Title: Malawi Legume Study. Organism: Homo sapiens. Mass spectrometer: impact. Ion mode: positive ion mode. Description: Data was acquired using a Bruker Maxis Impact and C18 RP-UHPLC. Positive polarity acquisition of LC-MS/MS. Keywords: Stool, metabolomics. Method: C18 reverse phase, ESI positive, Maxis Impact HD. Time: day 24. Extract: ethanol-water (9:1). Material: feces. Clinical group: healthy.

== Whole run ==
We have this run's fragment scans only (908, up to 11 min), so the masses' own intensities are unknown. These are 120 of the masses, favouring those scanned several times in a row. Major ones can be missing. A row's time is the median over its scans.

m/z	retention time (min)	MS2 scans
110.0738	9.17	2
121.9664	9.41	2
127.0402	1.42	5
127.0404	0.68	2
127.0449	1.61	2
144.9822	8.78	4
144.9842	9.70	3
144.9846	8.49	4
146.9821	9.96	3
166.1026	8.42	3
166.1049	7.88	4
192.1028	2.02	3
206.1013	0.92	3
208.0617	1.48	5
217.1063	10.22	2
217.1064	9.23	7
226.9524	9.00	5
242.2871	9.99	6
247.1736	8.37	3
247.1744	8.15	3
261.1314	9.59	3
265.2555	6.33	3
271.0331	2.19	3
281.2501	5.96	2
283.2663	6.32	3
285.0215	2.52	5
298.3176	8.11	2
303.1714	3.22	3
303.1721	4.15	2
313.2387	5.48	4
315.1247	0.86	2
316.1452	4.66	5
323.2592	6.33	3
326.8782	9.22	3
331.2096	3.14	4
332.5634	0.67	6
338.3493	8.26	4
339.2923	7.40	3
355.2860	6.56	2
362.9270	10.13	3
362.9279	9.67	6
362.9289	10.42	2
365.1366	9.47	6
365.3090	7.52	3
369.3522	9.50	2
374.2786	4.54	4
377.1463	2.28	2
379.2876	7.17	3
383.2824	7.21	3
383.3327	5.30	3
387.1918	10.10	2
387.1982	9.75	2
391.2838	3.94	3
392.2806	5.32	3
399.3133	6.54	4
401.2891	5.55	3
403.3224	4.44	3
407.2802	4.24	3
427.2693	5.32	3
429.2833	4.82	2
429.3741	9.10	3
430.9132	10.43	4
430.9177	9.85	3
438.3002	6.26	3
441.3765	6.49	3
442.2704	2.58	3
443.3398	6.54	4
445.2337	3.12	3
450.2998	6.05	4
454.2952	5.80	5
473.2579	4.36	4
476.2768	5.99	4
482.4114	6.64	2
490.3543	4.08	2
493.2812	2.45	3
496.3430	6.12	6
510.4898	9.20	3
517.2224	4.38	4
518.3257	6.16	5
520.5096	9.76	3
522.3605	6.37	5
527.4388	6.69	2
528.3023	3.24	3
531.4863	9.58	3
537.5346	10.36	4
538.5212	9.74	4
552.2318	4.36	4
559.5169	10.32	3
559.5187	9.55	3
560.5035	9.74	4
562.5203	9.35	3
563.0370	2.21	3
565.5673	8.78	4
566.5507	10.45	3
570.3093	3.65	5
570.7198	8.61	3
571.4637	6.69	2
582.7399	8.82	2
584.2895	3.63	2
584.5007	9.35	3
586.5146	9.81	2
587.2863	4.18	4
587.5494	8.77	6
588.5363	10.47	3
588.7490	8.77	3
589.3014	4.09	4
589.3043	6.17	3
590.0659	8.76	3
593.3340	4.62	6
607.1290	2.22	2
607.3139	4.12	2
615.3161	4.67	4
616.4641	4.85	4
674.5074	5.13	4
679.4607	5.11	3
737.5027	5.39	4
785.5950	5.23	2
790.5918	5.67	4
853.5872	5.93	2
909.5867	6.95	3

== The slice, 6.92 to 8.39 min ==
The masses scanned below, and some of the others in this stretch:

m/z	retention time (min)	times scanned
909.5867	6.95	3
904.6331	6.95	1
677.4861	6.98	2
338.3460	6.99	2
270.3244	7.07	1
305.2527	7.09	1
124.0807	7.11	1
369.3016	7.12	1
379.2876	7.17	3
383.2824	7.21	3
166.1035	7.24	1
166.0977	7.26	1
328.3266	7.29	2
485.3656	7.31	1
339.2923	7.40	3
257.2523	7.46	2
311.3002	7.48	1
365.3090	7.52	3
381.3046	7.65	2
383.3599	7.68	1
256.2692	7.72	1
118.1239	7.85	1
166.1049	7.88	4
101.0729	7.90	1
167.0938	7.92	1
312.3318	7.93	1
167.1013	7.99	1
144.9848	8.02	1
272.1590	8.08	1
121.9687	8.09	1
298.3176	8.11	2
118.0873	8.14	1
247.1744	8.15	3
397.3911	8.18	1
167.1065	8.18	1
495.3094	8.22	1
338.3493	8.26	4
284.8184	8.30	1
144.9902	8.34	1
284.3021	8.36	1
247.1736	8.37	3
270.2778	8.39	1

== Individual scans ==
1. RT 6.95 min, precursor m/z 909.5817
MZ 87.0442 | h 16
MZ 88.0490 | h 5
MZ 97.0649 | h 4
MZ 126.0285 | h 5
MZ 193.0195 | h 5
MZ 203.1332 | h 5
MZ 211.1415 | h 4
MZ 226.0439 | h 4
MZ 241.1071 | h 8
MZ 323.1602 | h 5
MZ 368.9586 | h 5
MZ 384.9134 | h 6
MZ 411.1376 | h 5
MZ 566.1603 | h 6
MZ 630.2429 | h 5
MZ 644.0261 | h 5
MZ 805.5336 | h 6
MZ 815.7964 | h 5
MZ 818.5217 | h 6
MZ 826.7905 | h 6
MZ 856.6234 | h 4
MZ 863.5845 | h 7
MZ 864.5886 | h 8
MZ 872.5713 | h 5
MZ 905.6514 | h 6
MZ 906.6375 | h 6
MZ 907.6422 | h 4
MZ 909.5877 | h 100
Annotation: Neutral losses: C3H9NO2 to 818.5217. Low-mass fragments fit 87.0442 C4H7O2+. Formula: undetermined. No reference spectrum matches.

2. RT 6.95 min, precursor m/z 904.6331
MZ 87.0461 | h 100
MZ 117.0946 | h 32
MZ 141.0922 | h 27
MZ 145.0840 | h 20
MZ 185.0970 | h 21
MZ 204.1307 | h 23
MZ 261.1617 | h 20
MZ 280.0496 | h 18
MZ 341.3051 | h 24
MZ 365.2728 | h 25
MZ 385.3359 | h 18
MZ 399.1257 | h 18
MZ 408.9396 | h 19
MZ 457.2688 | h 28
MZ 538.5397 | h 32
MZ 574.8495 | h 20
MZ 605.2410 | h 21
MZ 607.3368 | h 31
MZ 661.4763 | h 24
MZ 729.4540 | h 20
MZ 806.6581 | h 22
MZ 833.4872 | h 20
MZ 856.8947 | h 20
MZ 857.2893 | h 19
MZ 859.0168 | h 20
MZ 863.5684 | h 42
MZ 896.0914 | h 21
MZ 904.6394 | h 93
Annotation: Neutral losses: H3PO4 to 806.6581. Low-mass fragments fit 141.0922 C8H13O2+. Formula: undetermined. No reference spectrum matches.

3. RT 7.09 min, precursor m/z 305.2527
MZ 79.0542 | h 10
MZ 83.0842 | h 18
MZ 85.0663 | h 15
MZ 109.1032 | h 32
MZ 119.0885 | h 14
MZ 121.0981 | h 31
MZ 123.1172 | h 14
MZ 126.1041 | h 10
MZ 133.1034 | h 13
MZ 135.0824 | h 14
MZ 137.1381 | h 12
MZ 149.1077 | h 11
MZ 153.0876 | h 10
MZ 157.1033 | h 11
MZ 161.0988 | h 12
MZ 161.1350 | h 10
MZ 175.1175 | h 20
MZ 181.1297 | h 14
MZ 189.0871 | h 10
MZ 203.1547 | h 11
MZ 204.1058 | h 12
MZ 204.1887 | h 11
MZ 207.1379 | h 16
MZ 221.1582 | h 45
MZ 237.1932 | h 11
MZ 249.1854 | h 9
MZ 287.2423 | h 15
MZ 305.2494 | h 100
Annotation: Neutral losses: H2O to 287.2423. Low-mass fragments fit 79.0542 C6H7+. Formula: undetermined. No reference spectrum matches.

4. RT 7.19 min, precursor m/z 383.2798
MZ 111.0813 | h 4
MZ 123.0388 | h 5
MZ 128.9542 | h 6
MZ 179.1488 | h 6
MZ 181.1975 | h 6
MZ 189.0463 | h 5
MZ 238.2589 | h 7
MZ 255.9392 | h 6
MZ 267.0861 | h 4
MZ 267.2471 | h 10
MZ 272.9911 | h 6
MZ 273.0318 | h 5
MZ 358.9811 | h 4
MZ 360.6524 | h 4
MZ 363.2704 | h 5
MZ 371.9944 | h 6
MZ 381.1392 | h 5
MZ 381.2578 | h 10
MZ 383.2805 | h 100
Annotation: Tentative composition C22H39O5+. This scan alone may not settle the call.

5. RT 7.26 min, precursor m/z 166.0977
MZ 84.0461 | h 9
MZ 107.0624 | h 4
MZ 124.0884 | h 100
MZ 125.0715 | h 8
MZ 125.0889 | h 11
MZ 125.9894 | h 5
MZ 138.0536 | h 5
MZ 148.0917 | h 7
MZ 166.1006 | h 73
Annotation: Formula candidates: C8H12N3O+ 0.12. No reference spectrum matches.

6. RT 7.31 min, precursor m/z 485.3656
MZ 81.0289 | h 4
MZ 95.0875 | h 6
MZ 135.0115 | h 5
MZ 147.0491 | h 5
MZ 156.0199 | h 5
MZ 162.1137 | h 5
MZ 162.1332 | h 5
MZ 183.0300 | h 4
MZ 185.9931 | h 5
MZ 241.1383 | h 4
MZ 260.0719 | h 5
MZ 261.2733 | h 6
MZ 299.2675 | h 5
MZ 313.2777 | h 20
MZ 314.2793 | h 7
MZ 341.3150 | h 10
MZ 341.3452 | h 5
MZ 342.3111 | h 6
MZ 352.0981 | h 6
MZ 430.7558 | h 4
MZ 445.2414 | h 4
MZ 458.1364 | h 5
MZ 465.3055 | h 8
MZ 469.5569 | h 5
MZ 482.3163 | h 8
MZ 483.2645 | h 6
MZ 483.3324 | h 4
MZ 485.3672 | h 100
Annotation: Tentative composition C31H49O4+. This scan alone may not settle the call.

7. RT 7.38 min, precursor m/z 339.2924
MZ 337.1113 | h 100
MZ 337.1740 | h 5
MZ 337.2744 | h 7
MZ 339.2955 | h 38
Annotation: Tentative composition C21H39O3+. This scan alone may not settle the call. Much of the strong signal is not assigned to this ion.

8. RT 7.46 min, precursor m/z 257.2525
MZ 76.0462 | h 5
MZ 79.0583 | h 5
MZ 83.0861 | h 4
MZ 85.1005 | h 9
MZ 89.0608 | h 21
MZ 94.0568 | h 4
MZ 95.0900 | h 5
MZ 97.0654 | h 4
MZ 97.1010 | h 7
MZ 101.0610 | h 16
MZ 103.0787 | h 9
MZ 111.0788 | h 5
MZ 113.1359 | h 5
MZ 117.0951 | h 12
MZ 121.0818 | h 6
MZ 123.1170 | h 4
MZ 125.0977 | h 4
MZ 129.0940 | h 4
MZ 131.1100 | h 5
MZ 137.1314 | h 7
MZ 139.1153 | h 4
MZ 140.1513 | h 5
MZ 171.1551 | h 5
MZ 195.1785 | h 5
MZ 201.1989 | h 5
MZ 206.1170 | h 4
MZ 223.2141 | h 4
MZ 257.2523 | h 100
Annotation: Formula: undetermined. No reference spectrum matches.

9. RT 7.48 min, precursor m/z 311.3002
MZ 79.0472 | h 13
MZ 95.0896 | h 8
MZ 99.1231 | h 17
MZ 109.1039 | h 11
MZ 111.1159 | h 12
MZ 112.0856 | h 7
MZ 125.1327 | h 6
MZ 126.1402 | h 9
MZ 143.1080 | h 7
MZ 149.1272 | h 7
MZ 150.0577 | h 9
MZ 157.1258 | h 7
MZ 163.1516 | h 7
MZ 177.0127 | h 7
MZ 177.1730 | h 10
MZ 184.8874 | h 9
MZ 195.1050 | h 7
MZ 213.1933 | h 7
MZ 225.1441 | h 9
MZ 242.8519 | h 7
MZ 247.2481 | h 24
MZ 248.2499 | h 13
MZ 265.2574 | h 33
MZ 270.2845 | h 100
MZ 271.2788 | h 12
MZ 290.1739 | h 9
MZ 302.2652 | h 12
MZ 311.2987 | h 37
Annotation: Neutral losses: C2H6O to 265.2574. Low-mass fragments fit 111.1159 C8H15+. Formula: undetermined. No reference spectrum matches.

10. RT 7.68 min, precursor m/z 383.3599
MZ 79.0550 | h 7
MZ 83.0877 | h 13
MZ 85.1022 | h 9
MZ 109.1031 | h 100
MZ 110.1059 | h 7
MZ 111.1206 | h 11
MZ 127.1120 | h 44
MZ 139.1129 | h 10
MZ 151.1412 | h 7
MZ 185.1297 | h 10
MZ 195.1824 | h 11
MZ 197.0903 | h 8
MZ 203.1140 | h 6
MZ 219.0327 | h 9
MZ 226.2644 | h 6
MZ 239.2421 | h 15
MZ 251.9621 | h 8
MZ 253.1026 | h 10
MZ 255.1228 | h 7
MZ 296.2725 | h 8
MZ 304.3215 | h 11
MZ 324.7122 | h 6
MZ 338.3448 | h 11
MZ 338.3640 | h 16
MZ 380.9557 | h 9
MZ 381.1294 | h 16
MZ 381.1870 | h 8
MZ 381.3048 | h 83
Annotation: Low-mass fragments fit 139.1129 C9H15O+, 85.1022 C6H13+, 79.0550 C6H7+. Formula: undetermined. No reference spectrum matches.

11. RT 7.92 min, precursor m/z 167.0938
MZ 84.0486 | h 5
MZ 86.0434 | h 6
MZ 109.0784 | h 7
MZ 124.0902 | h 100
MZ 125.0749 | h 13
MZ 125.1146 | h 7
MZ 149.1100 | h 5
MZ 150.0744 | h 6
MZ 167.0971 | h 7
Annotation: Tentative composition C7H11N4O+. This scan alone may not settle the call. Much of the strong signal is not assigned to this ion.

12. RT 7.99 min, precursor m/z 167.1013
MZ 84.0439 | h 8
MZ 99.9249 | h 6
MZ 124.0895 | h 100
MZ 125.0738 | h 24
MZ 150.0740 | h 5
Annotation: Tentative composition C8H12N3O+. What was isolated is the M+1 isotope of that ion.

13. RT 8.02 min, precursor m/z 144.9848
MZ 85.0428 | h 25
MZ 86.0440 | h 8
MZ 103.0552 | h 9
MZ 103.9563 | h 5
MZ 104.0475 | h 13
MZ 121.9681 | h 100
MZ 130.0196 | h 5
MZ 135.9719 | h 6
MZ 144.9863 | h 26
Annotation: Reads as inorganic or metal-containing ion. (p = 0.80)

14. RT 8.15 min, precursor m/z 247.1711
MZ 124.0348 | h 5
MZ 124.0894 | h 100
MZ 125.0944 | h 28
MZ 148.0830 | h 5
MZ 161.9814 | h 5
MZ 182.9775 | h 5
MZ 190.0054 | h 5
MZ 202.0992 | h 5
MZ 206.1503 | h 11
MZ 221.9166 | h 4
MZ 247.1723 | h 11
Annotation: Tentative composition C16H23O2+. This scan alone may not settle the call. (p = 0.84)

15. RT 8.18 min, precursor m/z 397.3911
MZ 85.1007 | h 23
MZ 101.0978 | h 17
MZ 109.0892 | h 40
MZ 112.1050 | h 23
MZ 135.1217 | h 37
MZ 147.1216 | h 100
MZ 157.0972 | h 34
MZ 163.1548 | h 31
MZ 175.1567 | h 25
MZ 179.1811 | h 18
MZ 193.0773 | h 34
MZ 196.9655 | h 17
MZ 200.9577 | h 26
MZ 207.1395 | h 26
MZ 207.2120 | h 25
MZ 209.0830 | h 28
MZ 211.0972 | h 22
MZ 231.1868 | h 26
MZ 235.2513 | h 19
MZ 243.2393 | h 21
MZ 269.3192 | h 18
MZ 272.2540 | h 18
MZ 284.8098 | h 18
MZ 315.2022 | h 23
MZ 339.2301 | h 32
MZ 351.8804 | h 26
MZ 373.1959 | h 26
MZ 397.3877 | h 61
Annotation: Low-mass fragments fit 163.1548 C6H19N4O+, 85.1007 C6H13+. Formula: undetermined. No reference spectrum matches.

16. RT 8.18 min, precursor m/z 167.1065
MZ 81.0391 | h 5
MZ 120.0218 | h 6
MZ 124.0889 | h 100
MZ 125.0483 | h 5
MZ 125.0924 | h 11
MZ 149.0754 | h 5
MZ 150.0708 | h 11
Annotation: Formula candidates: C10H15O2+ 0.23. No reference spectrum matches.

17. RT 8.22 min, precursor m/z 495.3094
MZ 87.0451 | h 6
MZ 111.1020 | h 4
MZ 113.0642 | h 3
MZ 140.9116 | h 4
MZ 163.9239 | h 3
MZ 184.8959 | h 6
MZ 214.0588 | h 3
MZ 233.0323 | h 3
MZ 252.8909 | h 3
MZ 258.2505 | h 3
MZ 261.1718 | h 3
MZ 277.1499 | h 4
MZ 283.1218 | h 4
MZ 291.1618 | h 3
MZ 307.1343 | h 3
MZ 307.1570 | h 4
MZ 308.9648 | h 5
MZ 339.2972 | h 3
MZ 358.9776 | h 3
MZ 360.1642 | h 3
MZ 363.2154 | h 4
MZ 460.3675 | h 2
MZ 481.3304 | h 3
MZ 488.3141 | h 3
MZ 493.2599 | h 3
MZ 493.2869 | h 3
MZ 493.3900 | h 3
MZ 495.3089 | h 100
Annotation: Tentative composition C29H44NaO5+. This ion alone may not settle the call.

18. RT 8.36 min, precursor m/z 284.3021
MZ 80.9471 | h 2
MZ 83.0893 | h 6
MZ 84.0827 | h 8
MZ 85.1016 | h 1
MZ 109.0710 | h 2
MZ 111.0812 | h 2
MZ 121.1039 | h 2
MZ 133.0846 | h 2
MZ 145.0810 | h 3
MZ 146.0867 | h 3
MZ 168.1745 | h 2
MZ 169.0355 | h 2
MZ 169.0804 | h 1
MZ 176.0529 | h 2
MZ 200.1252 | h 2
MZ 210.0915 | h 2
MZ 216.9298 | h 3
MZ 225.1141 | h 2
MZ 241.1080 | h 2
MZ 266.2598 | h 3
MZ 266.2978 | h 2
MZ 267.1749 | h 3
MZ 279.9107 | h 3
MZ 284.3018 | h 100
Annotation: Formula: undetermined. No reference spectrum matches.

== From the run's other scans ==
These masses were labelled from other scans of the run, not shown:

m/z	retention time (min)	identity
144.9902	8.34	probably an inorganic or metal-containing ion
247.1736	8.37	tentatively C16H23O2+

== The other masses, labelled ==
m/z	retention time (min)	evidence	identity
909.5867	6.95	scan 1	no label
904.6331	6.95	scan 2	no label
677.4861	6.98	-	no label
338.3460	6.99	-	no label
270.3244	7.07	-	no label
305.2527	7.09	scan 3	no label
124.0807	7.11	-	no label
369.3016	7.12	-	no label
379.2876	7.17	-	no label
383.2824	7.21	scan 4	tentatively C22H39O5+
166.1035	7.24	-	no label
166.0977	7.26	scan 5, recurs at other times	no label (perhaps background, or a peak's tail)
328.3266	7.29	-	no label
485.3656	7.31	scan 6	tentatively C31H49O4+
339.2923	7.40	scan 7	tentatively C21H39O3+ (the spectrum may be mixed)
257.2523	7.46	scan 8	no label
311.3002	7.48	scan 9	no label
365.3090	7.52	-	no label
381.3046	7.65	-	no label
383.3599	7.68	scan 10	no label
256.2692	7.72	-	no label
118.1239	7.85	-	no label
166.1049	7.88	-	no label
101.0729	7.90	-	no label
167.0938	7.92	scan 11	tentatively C7H11N4O+ (the spectrum may be mixed)
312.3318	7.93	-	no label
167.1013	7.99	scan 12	perhaps an isotope peak of C8H12N3O+
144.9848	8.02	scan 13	probably an inorganic or metal-containing ion
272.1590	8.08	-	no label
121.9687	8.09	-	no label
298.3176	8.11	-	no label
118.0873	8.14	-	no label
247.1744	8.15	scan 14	tentatively C16H23O2+
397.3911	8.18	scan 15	no label
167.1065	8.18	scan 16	no label
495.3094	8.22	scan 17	tentatively C29H44NaO5+
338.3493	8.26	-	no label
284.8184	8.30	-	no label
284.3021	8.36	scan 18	no label
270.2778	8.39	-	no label